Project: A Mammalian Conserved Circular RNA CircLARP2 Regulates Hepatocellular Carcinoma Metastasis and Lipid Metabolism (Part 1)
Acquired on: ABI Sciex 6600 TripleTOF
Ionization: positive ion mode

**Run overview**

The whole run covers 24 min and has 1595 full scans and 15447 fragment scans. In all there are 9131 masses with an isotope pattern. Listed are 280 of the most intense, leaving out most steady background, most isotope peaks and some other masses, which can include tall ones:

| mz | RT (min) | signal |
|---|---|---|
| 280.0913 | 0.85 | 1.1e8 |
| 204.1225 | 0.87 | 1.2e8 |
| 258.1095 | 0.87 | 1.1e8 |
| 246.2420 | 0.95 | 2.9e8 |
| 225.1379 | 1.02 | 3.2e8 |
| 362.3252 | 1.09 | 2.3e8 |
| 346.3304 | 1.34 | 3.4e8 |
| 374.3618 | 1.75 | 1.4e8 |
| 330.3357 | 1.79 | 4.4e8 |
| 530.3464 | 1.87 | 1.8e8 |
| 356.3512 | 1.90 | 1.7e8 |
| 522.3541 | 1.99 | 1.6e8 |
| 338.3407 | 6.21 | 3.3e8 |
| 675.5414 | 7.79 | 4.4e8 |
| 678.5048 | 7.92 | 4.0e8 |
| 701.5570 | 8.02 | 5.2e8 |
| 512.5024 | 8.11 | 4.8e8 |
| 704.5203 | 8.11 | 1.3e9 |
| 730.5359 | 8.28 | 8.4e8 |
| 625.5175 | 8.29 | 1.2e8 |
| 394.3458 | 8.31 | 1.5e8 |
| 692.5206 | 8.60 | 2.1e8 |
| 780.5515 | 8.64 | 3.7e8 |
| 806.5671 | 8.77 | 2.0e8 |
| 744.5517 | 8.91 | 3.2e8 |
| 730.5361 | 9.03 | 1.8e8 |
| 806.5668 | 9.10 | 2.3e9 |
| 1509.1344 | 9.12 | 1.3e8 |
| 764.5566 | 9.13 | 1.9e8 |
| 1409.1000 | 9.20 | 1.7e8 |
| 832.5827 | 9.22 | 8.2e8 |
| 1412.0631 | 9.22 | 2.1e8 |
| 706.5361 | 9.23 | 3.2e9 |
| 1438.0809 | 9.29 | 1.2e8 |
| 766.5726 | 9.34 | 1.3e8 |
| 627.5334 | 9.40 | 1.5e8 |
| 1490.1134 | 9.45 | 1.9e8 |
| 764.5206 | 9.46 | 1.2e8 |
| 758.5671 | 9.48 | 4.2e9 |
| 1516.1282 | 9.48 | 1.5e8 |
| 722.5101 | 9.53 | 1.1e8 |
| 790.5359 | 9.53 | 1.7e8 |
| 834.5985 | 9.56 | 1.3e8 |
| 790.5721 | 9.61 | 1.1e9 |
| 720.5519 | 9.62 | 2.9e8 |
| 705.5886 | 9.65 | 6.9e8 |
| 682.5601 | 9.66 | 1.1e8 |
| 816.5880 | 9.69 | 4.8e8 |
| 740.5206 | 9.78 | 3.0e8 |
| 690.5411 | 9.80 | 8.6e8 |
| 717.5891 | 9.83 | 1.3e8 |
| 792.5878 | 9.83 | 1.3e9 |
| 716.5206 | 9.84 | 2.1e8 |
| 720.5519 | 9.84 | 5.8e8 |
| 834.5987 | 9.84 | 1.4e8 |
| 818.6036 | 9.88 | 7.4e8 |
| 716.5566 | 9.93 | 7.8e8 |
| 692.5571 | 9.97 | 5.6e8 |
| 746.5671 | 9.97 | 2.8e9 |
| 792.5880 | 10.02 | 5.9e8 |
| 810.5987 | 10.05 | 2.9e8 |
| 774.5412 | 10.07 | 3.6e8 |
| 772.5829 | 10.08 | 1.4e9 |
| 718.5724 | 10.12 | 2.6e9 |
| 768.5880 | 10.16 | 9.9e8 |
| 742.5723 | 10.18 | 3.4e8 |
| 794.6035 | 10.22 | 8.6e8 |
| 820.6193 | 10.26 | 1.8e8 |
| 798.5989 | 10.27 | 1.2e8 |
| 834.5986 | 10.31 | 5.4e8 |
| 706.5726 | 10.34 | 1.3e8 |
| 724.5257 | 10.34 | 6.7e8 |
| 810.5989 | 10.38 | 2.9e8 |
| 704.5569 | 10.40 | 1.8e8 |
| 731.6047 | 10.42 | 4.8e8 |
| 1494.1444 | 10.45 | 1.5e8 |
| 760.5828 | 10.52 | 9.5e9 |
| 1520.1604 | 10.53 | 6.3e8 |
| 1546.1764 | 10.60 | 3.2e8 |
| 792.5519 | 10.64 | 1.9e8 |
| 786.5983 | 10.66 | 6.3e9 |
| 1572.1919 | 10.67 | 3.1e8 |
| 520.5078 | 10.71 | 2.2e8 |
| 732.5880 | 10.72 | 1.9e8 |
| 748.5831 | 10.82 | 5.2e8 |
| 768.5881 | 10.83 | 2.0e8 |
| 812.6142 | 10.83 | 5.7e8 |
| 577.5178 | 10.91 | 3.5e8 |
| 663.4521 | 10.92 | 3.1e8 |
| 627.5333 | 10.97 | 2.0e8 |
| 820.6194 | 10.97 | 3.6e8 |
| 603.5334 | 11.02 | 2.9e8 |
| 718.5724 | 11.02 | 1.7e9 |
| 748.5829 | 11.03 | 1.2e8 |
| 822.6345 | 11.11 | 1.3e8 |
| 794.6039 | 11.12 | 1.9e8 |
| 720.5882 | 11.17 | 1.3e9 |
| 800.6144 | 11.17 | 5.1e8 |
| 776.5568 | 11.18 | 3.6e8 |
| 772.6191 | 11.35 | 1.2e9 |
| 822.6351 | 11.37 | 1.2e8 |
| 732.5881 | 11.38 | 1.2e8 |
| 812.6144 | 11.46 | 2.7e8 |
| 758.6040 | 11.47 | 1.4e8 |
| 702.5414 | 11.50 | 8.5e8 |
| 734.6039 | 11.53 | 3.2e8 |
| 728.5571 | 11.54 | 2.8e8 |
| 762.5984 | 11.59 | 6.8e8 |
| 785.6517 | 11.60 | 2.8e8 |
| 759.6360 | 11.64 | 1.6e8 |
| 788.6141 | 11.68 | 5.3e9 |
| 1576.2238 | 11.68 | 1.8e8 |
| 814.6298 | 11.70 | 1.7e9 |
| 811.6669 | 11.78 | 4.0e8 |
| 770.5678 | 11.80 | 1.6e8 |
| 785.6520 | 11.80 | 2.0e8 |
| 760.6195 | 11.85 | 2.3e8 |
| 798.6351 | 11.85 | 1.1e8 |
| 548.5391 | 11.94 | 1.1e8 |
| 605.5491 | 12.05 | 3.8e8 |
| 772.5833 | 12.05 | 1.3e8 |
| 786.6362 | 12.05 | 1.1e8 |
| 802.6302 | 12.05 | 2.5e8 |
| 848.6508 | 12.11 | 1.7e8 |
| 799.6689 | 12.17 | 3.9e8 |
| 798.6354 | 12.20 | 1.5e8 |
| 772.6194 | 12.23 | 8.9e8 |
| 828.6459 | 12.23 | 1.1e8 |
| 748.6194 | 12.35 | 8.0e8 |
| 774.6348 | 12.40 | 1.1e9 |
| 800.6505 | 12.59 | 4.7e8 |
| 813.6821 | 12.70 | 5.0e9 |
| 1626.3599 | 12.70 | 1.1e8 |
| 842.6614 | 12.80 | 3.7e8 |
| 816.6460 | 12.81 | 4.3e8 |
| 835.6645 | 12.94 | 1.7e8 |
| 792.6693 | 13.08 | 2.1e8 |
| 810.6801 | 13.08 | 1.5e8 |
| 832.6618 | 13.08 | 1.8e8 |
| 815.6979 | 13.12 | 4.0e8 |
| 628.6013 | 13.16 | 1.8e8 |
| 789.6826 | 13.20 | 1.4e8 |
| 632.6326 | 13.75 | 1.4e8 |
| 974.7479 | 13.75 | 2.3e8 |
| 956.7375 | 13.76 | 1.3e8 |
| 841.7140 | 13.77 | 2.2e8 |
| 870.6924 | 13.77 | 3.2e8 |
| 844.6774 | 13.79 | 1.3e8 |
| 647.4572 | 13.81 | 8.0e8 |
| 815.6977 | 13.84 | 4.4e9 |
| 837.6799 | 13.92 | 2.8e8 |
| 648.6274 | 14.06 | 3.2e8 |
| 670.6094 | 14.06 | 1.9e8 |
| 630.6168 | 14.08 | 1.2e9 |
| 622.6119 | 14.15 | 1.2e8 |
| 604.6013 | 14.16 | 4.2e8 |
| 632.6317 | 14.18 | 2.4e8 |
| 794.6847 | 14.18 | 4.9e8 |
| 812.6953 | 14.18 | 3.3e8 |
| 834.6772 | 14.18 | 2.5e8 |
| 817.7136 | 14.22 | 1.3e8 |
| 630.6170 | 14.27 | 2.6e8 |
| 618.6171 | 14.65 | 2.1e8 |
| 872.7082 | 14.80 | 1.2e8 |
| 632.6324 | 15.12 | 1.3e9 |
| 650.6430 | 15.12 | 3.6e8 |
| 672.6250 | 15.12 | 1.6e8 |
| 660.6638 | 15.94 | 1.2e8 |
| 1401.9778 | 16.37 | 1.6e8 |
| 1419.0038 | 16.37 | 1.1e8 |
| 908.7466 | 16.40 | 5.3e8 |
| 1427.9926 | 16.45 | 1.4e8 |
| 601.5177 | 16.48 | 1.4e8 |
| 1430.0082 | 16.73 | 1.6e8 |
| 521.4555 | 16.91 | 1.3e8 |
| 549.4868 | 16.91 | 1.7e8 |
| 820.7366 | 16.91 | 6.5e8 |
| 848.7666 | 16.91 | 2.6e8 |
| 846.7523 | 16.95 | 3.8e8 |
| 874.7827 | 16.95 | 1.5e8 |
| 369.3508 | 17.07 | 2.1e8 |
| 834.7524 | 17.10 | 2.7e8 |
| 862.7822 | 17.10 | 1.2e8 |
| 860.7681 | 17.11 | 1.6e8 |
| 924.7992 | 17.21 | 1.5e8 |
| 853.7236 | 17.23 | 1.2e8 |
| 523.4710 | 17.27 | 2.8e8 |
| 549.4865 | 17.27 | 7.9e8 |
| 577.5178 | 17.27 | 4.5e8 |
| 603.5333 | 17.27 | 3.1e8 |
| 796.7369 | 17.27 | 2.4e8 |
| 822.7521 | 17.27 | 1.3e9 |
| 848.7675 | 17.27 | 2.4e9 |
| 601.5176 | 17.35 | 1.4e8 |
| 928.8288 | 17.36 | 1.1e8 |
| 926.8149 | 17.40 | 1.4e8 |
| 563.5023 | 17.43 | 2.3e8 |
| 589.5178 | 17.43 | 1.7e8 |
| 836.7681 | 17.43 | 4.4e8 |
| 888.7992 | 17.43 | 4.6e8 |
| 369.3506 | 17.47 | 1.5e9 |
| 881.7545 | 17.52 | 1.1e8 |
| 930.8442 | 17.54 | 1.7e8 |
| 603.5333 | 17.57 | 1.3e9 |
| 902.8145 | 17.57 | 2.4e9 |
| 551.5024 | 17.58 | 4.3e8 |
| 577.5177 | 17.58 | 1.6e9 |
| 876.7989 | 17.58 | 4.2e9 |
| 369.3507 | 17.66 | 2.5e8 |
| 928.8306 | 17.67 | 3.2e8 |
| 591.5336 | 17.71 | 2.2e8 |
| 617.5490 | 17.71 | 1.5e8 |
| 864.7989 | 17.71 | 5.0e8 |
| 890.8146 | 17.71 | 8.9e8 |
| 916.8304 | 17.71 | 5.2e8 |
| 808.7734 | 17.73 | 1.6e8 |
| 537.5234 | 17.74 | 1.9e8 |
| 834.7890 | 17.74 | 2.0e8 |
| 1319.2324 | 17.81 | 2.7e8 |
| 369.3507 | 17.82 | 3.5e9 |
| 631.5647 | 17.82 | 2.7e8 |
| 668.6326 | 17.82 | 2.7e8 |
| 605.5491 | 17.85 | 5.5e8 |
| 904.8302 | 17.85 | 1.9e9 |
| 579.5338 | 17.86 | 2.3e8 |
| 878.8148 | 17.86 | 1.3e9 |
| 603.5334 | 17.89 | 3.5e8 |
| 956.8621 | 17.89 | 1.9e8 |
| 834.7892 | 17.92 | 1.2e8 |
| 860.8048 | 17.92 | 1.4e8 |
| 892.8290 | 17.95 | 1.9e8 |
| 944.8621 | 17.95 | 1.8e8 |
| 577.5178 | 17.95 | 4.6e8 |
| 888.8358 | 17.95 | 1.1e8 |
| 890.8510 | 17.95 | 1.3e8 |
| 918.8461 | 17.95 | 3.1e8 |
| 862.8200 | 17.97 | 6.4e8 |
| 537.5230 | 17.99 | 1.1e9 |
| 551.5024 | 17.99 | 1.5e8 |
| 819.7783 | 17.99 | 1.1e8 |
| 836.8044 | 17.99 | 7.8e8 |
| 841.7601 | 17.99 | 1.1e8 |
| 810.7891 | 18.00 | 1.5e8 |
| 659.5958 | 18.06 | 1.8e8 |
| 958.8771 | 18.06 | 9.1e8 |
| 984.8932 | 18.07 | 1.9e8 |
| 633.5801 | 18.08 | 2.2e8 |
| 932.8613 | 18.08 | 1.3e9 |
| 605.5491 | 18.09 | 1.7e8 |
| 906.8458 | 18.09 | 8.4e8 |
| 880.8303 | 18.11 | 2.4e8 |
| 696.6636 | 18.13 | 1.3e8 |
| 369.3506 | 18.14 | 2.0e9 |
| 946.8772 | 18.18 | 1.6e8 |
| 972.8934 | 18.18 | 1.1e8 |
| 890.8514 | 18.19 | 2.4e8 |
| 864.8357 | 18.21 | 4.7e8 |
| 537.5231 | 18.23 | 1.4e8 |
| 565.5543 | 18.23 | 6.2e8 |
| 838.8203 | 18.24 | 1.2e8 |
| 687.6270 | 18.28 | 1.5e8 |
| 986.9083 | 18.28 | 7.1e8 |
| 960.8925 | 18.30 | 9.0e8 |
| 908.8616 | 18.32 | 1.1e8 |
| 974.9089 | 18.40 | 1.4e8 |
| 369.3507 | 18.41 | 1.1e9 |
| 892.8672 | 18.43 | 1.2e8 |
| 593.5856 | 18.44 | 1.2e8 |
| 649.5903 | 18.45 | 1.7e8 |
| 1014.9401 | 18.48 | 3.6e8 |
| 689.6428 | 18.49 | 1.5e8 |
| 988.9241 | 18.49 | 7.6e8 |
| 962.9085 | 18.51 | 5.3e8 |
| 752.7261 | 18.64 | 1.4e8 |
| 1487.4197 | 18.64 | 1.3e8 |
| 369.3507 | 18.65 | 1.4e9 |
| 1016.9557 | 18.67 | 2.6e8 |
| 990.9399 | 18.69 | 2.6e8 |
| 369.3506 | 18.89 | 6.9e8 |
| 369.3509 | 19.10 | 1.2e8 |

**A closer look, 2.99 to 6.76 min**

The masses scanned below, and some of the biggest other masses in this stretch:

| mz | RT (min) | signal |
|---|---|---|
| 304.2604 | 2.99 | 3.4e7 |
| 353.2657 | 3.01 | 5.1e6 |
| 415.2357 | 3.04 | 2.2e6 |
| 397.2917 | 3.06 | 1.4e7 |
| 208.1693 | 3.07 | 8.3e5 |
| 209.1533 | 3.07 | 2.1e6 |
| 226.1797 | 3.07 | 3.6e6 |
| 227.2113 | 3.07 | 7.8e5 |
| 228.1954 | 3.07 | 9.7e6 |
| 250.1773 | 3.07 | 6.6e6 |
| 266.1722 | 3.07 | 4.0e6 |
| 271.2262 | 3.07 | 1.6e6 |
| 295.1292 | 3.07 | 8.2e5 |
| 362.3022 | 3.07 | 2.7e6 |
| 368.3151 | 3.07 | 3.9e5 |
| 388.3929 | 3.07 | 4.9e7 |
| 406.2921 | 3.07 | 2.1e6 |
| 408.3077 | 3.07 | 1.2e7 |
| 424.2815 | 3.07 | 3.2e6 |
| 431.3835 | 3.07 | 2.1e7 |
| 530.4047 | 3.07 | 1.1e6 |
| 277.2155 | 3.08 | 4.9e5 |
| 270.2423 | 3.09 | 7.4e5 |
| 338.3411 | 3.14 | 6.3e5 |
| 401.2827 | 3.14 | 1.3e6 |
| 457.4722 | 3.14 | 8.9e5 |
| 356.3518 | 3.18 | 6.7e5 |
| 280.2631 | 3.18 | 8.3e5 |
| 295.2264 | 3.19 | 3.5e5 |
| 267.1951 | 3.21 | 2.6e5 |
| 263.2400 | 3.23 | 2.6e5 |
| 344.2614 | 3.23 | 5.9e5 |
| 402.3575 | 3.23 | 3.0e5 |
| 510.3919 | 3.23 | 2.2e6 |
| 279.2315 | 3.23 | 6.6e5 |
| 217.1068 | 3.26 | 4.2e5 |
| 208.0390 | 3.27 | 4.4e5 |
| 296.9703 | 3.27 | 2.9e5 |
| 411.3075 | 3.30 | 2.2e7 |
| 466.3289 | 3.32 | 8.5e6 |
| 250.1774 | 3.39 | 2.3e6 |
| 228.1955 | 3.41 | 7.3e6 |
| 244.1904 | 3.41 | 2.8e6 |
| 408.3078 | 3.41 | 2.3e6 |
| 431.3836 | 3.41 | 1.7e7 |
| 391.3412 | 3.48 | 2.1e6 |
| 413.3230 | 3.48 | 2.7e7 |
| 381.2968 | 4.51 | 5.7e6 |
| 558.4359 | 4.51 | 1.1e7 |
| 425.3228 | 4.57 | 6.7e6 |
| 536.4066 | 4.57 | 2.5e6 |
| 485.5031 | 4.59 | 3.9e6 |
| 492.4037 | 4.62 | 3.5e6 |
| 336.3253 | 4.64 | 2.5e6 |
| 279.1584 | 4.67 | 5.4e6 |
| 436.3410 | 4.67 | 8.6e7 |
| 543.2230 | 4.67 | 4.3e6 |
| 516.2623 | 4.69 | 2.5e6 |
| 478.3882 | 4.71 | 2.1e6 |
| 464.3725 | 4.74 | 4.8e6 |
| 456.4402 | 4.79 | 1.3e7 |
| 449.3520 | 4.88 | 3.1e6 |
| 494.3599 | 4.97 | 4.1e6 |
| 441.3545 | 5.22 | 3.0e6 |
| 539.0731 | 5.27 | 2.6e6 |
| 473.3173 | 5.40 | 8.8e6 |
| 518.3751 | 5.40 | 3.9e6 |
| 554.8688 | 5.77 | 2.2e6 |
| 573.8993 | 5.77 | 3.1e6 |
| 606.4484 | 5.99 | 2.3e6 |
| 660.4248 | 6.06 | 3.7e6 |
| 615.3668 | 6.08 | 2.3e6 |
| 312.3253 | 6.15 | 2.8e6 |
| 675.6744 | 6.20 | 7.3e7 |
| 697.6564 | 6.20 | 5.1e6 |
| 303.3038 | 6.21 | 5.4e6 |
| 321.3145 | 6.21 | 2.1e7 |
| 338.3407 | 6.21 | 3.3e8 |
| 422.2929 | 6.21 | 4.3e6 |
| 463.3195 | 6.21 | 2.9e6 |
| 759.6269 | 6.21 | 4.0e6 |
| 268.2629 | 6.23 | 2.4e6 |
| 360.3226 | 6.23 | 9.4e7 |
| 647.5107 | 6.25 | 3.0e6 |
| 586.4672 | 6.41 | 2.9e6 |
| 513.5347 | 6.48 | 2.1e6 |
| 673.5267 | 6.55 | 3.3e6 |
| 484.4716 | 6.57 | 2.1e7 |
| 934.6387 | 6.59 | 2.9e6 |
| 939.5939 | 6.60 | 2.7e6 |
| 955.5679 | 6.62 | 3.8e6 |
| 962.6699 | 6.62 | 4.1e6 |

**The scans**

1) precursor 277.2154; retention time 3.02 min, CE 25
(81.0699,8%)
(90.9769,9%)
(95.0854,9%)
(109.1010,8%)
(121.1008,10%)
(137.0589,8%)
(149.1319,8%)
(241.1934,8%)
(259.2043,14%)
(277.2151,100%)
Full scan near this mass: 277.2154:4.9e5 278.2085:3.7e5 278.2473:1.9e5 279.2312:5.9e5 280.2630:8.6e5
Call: Composition C18H29O2+; not identified further. Confidence 1.00.
Peak assignments:
- 277.2151 = precursor
- 149.1319 = C11H17+ (C7H12O2 lost)
- 137.0589 = C8H9O2+ (C10H20 lost)
- 121.1008 = C9H13+ (C9H16O2 lost)
- 109.1010 = C8H13+ (C10H16O2 lost)
- 95.0854 = C7H11+ (C11H18O2 lost)
- 81.0699 = C6H9+ (C12H20O2 lost)

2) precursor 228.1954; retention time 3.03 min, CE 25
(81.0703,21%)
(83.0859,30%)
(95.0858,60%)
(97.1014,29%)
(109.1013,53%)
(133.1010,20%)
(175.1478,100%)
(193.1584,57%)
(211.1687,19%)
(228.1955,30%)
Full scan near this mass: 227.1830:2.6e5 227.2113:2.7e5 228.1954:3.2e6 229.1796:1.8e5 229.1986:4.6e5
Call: Composition C13H26NO2+; not identified further. Confidence 1.00.
Peak assignments:
- 228.1955 = precursor
- 211.1687 = C13H23O2+ (NH3 lost)
- 193.1584 = C13H21O+ (H2O + NH3 lost)
- 175.1478 = C13H19+ (2 H2O + NH3 lost)
- 133.1010 = C10H13+
- 109.1013 = C8H13+ (C5H13NO2 lost)
- 97.1014 = C7H13+ (C6H13NO2 lost)
- 95.0858 = C7H11+ (C6H15NO2 lost)
- 83.0859 = C6H11+ (C7H15NO2 lost)
- 81.0703 = C6H9+ (C7H17NO2 lost)

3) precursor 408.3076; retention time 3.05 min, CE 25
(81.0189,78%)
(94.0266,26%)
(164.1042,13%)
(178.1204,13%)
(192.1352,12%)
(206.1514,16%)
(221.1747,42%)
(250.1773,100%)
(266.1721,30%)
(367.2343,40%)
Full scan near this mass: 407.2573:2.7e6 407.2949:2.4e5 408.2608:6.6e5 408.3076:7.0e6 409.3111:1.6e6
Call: Ranked ion formulas (unconfirmed): C22H43NNaO4+, score 0.35. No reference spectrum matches.

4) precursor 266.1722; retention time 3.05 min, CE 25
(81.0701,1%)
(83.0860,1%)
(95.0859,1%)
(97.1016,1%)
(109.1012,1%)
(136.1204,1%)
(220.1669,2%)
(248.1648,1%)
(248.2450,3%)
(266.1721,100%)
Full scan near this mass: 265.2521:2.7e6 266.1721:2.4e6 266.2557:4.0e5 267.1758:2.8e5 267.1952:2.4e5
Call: Ion formula probably C13H25NNaO3+. This scan alone may not settle the call. Confidence 0.90.
Peak assignments:
- 266.1721 = precursor
- 220.1669 = C12H23NNaO+ (CH2O2 lost)
- 109.1012 = C8H13+ (C5H12NNaO3 lost)
- 97.1016 = C7H13+ (C6H12NNaO3 lost)
- 95.0859 = C7H11+ (C6H14NNaO3 lost)
- 83.0860 = C6H11+ (C7H14NNaO3 lost)
- 81.0701 = C6H9+ (C7H16NNaO3 lost)

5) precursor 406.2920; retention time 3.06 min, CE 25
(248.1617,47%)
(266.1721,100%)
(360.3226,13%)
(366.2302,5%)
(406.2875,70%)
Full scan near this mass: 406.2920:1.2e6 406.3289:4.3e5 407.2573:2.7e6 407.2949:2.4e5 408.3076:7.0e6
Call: Formula: undetermined. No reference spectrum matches.

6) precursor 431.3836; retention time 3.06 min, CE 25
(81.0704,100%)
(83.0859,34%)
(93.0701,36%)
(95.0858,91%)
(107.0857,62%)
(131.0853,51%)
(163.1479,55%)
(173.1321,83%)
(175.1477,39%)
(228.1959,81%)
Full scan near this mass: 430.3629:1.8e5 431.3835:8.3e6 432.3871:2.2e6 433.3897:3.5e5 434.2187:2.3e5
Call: Ranked ion formulas (unconfirmed): C24H51N2O4+, score 0.81. If C24H51N2O4+: assigned ions: 228.1959 C13H26NO2+, 175.1477 C13H19+, 173.1321 C13H17+, 163.1479 C12H19+, 131.0853 C10H11+, 107.0857 C8H11+, 95.0858 C7H11+, 93.0701 C7H9+, 83.0859 C6H11+, 81.0704 C6H9+. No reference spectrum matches.

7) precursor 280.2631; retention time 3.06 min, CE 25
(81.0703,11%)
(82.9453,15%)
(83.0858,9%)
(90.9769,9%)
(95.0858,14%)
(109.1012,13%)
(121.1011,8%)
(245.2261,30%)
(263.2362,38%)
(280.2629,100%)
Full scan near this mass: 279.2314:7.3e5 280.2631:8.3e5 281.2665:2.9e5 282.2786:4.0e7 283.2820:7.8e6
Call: Composition C18H34NO+; not identified further. May be an in-source fragment. Confidence 1.00.
Peak assignments:
- 280.2629 = precursor
- 263.2362 = C18H31O+ (NH3 lost)
- 245.2261 = C18H29+ (H2O + NH3 lost)
- 121.1011 = C9H13+ (C9H21NO lost)
- 109.1012 = C8H13+ (C10H21NO lost)
- 95.0858 = C7H11+ (C11H23NO lost)
- 83.0858 = C6H11+ (C12H23NO lost)
- 81.0703 = C6H9+ (C12H25NO lost)

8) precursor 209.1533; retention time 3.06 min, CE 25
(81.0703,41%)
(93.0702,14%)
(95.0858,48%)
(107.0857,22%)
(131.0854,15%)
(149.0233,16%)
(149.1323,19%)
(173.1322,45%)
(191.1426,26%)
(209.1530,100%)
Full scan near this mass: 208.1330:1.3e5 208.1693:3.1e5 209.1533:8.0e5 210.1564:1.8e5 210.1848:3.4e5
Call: Composition C13H21O2+; not identified further. Confidence 0.99.
Peak assignments:
- 209.1530 = precursor
- 191.1426 = C13H19O+ (H2O lost)
- 173.1322 = C13H17+ (2 H2O lost)
- 149.1323 = C11H17+ (C2H4O2 lost)
- 131.0854 = C10H11+
- 107.0857 = C8H11+ (C5H10O2 lost)
- 95.0858 = C7H11+ (C6H10O2 lost)
- 93.0702 = C7H9+ (C6H12O2 lost)
- 81.0703 = C6H9+ (C7H12O2 lost)

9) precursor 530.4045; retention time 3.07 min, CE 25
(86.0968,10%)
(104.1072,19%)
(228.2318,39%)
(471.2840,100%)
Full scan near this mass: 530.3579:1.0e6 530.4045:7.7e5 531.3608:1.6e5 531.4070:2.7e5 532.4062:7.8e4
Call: Small ions: 104.1072 C5H14NO+, 86.0968 C5H12N+. Commonly read as 104.1072 (choline), though other structures fit. Formula: undetermined. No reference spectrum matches. The spectrum may be mixed.

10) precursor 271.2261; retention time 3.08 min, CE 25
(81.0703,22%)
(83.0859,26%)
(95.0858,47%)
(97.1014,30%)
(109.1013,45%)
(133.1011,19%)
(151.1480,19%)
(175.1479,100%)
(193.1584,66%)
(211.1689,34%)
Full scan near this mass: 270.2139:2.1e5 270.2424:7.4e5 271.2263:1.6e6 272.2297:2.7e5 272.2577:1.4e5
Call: Composition C16H31O3+; not identified further. Confidence 0.92.
Peak assignments:
- 211.1689 = C13H23O2+ (C3H8O lost)
- 193.1584 = C13H21O+
- 175.1479 = C13H19+
- 151.1480 = C11H19+ (C5H12O3 lost)
- 133.1011 = C10H13+
- 109.1013 = C8H13+ (C8H18O3 lost)
- 97.1014 = C7H13+ (C9H18O3 lost)
- 95.0858 = C7H11+ (C9H20O3 lost)
- 83.0859 = C6H11+ (C10H20O3 lost)
- 81.0703 = C6H9+ (C10H22O3 lost)

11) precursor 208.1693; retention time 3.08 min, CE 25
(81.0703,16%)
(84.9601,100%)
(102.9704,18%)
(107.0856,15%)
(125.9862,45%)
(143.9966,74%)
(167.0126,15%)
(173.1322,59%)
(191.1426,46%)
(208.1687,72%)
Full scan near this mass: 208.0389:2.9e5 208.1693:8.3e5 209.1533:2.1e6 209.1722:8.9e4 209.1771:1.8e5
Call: Ion formula probably C13H22NO+. Some main peaks are unassigned, so the spectrum may be mixed.

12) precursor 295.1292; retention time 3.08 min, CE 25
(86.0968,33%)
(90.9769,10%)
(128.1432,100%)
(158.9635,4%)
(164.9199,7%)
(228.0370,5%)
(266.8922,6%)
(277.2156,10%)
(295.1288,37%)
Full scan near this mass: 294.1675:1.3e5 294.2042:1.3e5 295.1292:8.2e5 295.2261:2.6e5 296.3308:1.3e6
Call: Likely formula C15H22N2S2 ([M+H]+, ion C15H23N2S2+). Confidence 0.76.
Chance of each structure for C15H22N2S2 [M+H]+:
- CC(C)N(CCSc1nc2ccccc2s1)C(C)C (in silico): 0.15
- N-(1,3-benzothiazol-2-ylsulfanyl)-N-butylbutan-1-amine, CCCCN(CCCC)Sc1nc2ccccc2s1: 0.04
- not listed: 0.81
Peak assignments:
- 295.1288 = precursor
- 128.1432 = C8H18N+ (C7H5NS2 lost)
- 86.0968 = C5H12N+

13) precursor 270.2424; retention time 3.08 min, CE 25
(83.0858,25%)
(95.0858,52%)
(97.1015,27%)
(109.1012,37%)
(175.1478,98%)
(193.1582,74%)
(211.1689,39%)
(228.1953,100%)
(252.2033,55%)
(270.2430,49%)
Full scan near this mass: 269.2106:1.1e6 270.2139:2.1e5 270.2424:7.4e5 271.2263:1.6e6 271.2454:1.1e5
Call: Composition C16H32NO2+; not identified further. Confidence 0.99.
Peak assignments:
- 270.2430 = precursor
- 228.1953 = C13H26NO2+ (C3H6 lost)
- 211.1689 = C13H23O2+ (C3H9N lost)
- 193.1582 = C13H21O+
- 175.1478 = C13H19+
- 109.1012 = C8H13+ (C8H19NO2 lost)
- 97.1015 = C7H13+ (C9H19NO2 lost)
- 95.0858 = C7H11+ (C9H21NO2 lost)
- 83.0858 = C6H11+ (C10H21NO2 lost)

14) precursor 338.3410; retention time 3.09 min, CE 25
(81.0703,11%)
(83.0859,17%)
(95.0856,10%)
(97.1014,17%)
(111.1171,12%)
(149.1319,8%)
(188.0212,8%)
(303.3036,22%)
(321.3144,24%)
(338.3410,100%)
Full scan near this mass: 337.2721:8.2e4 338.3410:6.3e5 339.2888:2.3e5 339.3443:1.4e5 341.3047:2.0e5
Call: Likely formula C22H43NO ([M+H]+, ion C22H44NO+). Confidence 0.95.
Peak assignments:
- 338.3410 = precursor
- 321.3144 = C22H41O+ (NH3 lost)
- 149.1319 = C11H17+
- 111.1171 = C8H15+
- 97.1014 = C7H13+
- 95.0856 = C7H11+
- 83.0859 = C6H11+
- 81.0703 = C6H9+

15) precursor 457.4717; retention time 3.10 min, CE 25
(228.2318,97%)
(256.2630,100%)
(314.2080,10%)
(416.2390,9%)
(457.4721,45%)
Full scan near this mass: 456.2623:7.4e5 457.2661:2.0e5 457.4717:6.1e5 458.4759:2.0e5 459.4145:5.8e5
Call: Ranked ion formulas (unconfirmed): C28H61N2O2+, score 0.84. The first would be C28H60N2O2 as [M+H]+. If C28H61N2O2+: assigned product ions: 256.2630 C16H34NO+, 228.2318 C14H30NO+. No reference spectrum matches.

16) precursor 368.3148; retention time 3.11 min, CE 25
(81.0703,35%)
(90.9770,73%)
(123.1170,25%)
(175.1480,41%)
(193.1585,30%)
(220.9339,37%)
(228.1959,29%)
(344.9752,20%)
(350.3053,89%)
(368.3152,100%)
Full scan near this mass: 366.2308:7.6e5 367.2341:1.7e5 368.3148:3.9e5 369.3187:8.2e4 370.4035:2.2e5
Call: Composition C22H42NO3+; not identified further. Confidence 0.92.
Peak assignments:
- 368.3152 = precursor
- 350.3053 = C22H40NO2+ (H2O lost)
- 228.1959 = C13H26NO2+ (C9H16O lost)
- 193.1585 = C13H21O+ (C9H21NO2 lost)
- 175.1480 = C13H19+
- 123.1170 = C9H15+
- 81.0703 = C6H9+

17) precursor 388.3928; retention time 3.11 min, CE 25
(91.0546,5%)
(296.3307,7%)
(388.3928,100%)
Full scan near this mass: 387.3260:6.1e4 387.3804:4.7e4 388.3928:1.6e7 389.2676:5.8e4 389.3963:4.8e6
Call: [M]+ of C27H50N: N-Benzyldimethylstearyl ammonium, CCCCCCCCCCCCCCCCCC[N+](C)(C)Cc1ccccc1, or an isomer much like it. Confidence 0.97.
Peak assignments:
- 388.3928 = precursor
- 296.3307 = C20H42N+ (C7H8 lost)
- 91.0546 = C7H7+

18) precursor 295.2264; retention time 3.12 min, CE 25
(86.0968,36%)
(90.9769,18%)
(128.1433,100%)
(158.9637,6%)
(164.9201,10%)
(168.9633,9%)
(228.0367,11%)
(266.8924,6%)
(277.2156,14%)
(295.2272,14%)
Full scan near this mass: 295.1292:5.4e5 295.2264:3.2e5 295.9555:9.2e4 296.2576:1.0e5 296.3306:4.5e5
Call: Small ions: 128.1433 C8H18N+, 86.0968 C5H12N+. Commonly read as 86.0968 (leucine or isoleucine immonium), though other structures fit. Formula: undetermined. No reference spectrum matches. The spectrum may be mixed.

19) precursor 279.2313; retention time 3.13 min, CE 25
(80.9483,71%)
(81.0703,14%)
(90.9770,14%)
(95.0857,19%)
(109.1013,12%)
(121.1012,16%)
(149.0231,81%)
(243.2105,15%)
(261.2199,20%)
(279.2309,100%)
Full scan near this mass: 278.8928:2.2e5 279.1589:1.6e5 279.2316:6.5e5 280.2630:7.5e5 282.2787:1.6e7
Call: Composition C18H31O2+; not identified further.

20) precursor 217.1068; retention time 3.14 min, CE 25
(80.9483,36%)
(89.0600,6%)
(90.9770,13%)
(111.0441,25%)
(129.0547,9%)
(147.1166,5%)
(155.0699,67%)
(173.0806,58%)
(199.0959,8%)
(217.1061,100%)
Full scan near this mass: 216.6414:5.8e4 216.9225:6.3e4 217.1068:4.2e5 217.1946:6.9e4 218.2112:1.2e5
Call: Likely formula C10H16O5 ([M+H]+, ion C10H17O5+). Confidence 0.79.
Chance of each structure:
- Lactone G (AA-DEG), O=C1CCCCC(=O)OCCOCCO1 as [M+H]+: 0.29
- bis(2-hydroxyethyl) hexanedioate, O=C(CCCCC(=O)OCCO)OCCO as [M+H-H2O]+: 0.05
- not listed: 0.66
Peak assignments:
- 217.1061 = precursor
- 199.0959 = C10H15O4+ (H2O lost)
- 173.0806 = C8H13O4+ (C2H4O lost)
- 155.0699 = C8H11O3+ (C2H6O2 lost)
- 129.0547 = C6H9O3+ (C4H8O2 lost)
- 111.0441 = C6H7O2+ (C4H10O3 lost)
- 89.0600 = C4H9O2+ (C6H8O3 lost)

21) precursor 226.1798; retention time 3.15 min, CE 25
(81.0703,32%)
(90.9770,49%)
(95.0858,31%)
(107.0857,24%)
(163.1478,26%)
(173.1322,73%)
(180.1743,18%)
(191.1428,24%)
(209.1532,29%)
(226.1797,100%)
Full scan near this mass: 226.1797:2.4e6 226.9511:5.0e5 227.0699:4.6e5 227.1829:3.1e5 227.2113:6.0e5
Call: Composition C13H24NO2+; not identified further. Confidence 1.00.
Peak assignments:
- 226.1797 = precursor
- 209.1532 = C13H21O2+ (NH3 lost)
- 191.1428 = C13H19O+ (H2O + NH3 lost)
- 180.1743 = C12H22N+ (CH2O2 lost)
- 173.1322 = C13H17+ (2 H2O + NH3 lost)
- 163.1478 = C12H19+ (CH5NO2 lost)
- 107.0857 = C8H11+ (C5H13NO2 lost)
- 95.0858 = C7H11+ (C6H13NO2 lost)
- 81.0703 = C6H9+ (C7H15NO2 lost)

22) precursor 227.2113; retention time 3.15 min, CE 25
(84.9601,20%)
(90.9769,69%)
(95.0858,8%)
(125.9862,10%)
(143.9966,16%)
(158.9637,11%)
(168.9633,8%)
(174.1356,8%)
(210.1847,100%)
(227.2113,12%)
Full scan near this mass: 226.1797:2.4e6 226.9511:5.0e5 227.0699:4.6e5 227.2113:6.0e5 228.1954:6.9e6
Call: Likely formula C13H26N2O ([M+H]+, ion C13H27N2O+). The spectrum may be mixed.

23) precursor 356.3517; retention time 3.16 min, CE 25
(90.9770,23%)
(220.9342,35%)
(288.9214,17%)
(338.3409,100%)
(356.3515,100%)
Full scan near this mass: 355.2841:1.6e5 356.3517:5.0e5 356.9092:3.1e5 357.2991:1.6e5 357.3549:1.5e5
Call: Likely formula C22H45NO2 ([M+H]+, ion C22H46NO2+). Confidence 0.83.
Peak assignments:
- 356.3515 = precursor
- 338.3409 = C22H44NO+ (H2O lost)

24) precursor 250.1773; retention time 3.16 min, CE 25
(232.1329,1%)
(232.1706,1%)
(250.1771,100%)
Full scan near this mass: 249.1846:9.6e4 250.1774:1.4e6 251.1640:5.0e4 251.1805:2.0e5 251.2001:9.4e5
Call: Composition C13H25NNaO2+; not identified further. This ion alone may not settle the call.

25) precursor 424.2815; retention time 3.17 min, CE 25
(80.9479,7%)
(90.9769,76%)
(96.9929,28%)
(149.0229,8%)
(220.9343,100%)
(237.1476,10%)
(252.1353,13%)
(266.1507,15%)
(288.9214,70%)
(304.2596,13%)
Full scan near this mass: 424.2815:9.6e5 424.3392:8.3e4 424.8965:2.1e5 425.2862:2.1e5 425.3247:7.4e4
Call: Small ions: 149.0229 C8H5O3+. Formula: undetermined. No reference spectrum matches.

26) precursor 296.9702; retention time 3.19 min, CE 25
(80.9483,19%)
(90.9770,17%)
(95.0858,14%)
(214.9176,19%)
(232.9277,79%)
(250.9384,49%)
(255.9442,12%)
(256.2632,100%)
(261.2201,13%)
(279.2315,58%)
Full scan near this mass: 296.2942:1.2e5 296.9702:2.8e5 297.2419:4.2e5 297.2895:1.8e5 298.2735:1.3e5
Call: Small ions: 95.0858 C7H11+. Formula: undetermined. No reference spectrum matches. The spectrum may be mixed.

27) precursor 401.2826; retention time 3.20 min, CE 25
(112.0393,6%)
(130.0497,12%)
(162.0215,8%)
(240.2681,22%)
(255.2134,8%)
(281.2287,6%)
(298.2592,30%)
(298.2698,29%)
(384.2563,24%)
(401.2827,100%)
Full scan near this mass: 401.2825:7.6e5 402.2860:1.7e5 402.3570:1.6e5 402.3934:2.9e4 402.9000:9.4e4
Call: Likely formula C21H40N2O3S ([M+H]+, ion C21H41N2O3S+). Confidence 0.82.
Chance of each structure for C21H40N2O3S [M+H]+:
- CCCCCCCCCCCCCCCC1NC(C(=O)NCC(=O)O)CS1 (in silico): 0.21
- not listed: 0.79
Peak assignments:
- 401.2827 = precursor
- 384.2563 = C21H38NO3S+ (NH3 lost)
- 255.2134 = C16H31S+ (C5H10N2O3 lost)
- 240.2681 = C16H34N+ (C5H7NO3S lost)
- 162.0215 = C5H8NO3S+
- 130.0497 = C5H8NO3+
- 112.0393 = C5H6NO2+

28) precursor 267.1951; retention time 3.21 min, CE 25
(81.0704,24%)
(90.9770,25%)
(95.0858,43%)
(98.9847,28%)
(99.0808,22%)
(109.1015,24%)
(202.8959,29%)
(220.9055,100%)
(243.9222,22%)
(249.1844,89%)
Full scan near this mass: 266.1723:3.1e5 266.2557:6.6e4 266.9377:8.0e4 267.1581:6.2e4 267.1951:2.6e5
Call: Precursor loses H2O to 249.1844. Small ions: 109.1015 C8H13+, 99.0808 C6H11O+, 95.0858 C7H11+, 81.0704 C6H9+. Formula: undetermined. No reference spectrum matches.

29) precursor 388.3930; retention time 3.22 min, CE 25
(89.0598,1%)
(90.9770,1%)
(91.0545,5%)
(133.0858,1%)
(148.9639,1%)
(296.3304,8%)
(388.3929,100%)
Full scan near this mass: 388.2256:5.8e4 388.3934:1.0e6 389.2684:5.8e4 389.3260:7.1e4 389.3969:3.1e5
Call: [M]+ of C27H50N: N-Benzyldimethylstearyl ammonium, CCCCCCCCCCCCCCCCCC[N+](C)(C)Cc1ccccc1, or an isomer much like it. Confidence 0.97.
Peak assignments:
- 388.3929 = precursor
- 296.3304 = C20H42N+ (C7H8 lost)
- 91.0545 = C7H7+

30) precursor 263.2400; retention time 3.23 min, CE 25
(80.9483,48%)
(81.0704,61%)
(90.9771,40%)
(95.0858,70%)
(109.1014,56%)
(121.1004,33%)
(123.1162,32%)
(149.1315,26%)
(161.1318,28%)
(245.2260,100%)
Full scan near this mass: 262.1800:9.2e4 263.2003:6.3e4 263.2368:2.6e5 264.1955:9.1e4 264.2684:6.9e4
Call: Formula: undetermined. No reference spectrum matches.

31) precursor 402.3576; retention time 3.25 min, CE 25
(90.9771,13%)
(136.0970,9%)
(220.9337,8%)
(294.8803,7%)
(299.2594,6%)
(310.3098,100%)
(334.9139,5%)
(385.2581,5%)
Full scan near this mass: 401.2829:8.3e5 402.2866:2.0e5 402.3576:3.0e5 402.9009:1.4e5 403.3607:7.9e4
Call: Ranked ion formulas (unconfirmed): C23H48NO4+, score 0.65. If C23H48NO4+: assigned product ions: 310.3098 C20H40NO+, 136.0970 C5H14NO3+. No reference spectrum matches.

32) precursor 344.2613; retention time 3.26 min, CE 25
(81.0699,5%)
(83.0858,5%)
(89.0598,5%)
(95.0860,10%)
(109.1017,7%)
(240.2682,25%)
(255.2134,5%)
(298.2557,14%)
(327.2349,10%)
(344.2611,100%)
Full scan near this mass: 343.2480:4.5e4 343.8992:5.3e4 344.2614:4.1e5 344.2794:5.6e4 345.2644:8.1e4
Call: Likely formula C19H37NO2S ([M+H]+, ion C19H38NO2S+). Confidence 0.90.
Chance of each structure for C19H37NO2S [M+H]+:
- CCCCCCCCCCCCCCCC1NC(C(=O)O)CS1 (in silico): 0.22
- not listed: 0.78
Peak assignments:
- 344.2611 = precursor
- 327.2349 = C19H35O2S+ (NH3 lost)
- 298.2557 = C18H36NS+ (CH2O2 lost)
- 255.2134 = C16H31S+ (C3H7NO2 lost)
- 240.2682 = C16H34N+ (C3H4O2S lost)
- 109.1017 = C8H13+
- 95.0860 = C7H11+
- 83.0858 = C6H11+
- 81.0699 = C6H9+

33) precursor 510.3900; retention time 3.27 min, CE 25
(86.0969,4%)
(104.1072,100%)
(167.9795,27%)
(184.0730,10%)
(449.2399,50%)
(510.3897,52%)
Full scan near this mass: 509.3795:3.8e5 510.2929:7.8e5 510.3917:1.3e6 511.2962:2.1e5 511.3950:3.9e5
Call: Tentatively the lipid LPC O-18:0 (C26H56NO6P, [M+H]+). Confidence 0.68.
Peak assignments:
- 510.3897 = precursor
- 184.0730 = C5H15NO4P+
- 104.1072 = C5H14NO+
- 86.0969 = C5H12N+

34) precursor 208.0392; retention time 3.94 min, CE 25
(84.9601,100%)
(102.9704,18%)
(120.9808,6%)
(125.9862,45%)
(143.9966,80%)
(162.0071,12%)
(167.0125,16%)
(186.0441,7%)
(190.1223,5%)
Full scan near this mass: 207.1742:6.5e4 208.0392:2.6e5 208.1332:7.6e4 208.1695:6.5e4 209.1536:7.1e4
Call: Likely calcium adduct ion: CaC7H10N3O2+. Confidence 0.80.

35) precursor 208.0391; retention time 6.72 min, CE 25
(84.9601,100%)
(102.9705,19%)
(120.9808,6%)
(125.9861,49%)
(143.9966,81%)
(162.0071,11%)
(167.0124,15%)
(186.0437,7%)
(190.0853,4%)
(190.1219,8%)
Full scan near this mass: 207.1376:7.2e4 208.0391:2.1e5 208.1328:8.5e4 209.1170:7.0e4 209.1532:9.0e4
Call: Likely calcium adduct ion: CaC7H10N3O2+. Confidence 0.80.

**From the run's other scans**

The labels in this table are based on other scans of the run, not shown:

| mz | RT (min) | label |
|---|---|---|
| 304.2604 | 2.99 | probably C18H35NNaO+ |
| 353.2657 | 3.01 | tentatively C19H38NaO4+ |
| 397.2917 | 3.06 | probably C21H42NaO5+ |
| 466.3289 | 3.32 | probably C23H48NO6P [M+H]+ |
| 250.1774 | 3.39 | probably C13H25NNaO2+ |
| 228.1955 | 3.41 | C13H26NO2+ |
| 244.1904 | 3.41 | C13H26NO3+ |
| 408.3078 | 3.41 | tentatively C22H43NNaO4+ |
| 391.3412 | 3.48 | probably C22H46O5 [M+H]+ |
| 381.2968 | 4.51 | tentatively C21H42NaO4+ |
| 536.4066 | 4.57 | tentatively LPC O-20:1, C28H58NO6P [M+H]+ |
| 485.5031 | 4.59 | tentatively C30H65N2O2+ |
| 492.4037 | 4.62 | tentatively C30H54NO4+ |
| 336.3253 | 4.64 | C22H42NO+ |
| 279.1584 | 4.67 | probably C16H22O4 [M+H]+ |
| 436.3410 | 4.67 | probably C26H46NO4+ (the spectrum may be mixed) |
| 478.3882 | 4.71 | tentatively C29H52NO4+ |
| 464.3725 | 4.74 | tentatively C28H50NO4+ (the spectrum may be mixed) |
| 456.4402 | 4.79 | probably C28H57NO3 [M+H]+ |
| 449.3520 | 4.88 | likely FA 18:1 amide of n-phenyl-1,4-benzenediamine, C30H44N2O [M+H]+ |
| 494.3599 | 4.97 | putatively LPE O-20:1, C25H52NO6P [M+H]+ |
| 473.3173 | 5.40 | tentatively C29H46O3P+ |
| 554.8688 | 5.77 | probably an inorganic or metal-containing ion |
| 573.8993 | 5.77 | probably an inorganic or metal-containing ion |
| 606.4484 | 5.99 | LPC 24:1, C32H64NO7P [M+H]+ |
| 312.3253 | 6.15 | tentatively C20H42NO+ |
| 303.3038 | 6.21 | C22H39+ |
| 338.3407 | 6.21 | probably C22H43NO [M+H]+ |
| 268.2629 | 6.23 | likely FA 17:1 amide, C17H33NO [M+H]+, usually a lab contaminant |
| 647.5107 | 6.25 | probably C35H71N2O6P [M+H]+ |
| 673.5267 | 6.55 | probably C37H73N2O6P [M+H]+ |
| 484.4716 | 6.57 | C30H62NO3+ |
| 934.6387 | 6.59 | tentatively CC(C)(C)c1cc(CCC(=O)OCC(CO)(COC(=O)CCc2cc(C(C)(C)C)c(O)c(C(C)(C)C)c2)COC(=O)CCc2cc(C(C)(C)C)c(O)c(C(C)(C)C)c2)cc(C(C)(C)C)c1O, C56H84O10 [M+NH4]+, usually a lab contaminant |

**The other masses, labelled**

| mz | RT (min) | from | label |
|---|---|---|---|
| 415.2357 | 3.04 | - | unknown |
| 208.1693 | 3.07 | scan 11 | tentatively C13H22NO+ (the spectrum may be mixed) |
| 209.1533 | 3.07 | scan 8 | C13H21O2+ |
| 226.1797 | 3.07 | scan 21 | C13H24NO2+ |
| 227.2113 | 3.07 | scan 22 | probably C13H26N2O [M+H]+ (the spectrum may be mixed) |
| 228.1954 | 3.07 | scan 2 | C13H26NO2+ |
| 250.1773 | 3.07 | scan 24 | probably C13H25NNaO2+ |
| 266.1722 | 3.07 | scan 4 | tentatively C13H25NNaO3+ |
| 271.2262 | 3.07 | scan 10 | C16H31O3+ |
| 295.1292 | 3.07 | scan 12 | probably C15H22N2S2 [M+H]+ |
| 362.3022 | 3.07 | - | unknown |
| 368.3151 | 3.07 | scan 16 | C22H42NO3+ |
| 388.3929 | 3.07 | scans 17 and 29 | N-Benzyldimethylstearyl ammonium or an isomer, C27H50N [M]+, usually a lab contaminant |
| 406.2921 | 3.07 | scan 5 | unknown |
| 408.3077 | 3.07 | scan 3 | unknown |
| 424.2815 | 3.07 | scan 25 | unknown |
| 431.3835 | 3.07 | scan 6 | unknown |
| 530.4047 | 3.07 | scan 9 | unknown |
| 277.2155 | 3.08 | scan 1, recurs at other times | C18H29O2+ (perhaps background, or a peak's tail) |
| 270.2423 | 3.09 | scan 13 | C16H32NO2+ |
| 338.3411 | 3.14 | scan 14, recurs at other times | probably C22H43NO [M+H]+ (perhaps background, or a peak's tail) |
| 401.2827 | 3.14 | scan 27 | probably C21H40N2O3S [M+H]+ |
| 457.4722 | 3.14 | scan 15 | unknown |
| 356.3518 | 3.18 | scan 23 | probably C22H45NO2 [M+H]+ |
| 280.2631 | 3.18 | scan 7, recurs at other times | C18H34NO+ (perhaps background, or a peak's tail) |
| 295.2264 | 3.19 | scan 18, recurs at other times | unknown (perhaps background, or a peak's tail) |
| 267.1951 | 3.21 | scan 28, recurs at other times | unknown (perhaps background, or a peak's tail) |
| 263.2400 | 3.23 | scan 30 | unknown |
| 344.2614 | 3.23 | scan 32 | probably C19H37NO2S [M+H]+ |
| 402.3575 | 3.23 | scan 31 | unknown |
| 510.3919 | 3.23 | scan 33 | tentatively LPC O-18:0, C26H56NO6P [M+H]+ |
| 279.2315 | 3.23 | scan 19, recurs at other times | probably C18H31O2+ (perhaps background, or a peak's tail) |
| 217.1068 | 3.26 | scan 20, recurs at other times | probably C10H16O5 [M+H]+ (perhaps background, or a peak's tail) |
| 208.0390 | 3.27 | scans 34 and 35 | probably a calcium adduct ion |
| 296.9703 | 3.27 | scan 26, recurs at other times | unknown (perhaps background, or a peak's tail) |
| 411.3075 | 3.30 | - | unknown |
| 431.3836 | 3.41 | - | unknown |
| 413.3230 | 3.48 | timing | probably [M+Na]+ of the molecule that gives 391.3412 (C22H46O5) |
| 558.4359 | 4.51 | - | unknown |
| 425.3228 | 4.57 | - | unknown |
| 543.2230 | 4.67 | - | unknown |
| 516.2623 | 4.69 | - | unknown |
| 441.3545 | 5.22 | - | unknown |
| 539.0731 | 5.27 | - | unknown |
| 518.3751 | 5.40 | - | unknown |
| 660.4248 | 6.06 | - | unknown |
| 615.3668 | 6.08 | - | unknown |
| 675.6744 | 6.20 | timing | probably [2M+H]+ of the molecule that gives 338.3407 (C22H43NO) |
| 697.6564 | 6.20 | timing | probably [2M+Na]+ of the molecule that gives 338.3407 (C22H43NO) |
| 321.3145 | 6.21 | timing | probably [M+H-NH3]+ of the molecule that gives 338.3407 (C22H43NO) |
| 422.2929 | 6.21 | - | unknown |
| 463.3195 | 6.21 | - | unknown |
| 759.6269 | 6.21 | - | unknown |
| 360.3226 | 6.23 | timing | probably [M+Na]+ of the molecule that gives 338.3407 (C22H43NO) |
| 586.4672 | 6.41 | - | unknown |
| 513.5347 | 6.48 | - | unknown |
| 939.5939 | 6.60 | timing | probably [M+Na]+ of the molecule that gives 934.6387 (C56H84O10), usually a lab contaminant |
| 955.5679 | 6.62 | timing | probably [M+K]+ of the molecule that gives 934.6387 (C56H84O10), usually a lab contaminant |
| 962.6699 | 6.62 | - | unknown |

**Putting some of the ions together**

- At 3.48 min, 2 masses probably come from one molecule, C22H46O5: 391.3412 [M+H]+ and 413.3230 [M+Na]+.
- At 6.21 min, 5 masses probably come from one molecule, C22H43NO: 338.3407 [M+H]+, 360.3226 [M+Na]+, 675.6744 [2M+H]+, 697.6564 [2M+Na]+ and 321.3145 [M+H-NH3]+.
- At 6.59 min, 3 masses probably come from one molecule, tentatively CC(C)(C)c1cc(CCC(=O)OCC(CO)(COC(=O)CCc2cc(C(C)(C)C)c(O)c(C(C)(C)C)c2)COC(=O)CCc2cc(C(C)(C)C)c(O)c(C(C)(C)C)c2)cc(C(C)(C)C)c1O (C56H84O10), usually a lab contaminant: 934.6387 [M+NH4]+, 939.5939 [M+Na]+ and 955.5679 [M+K]+.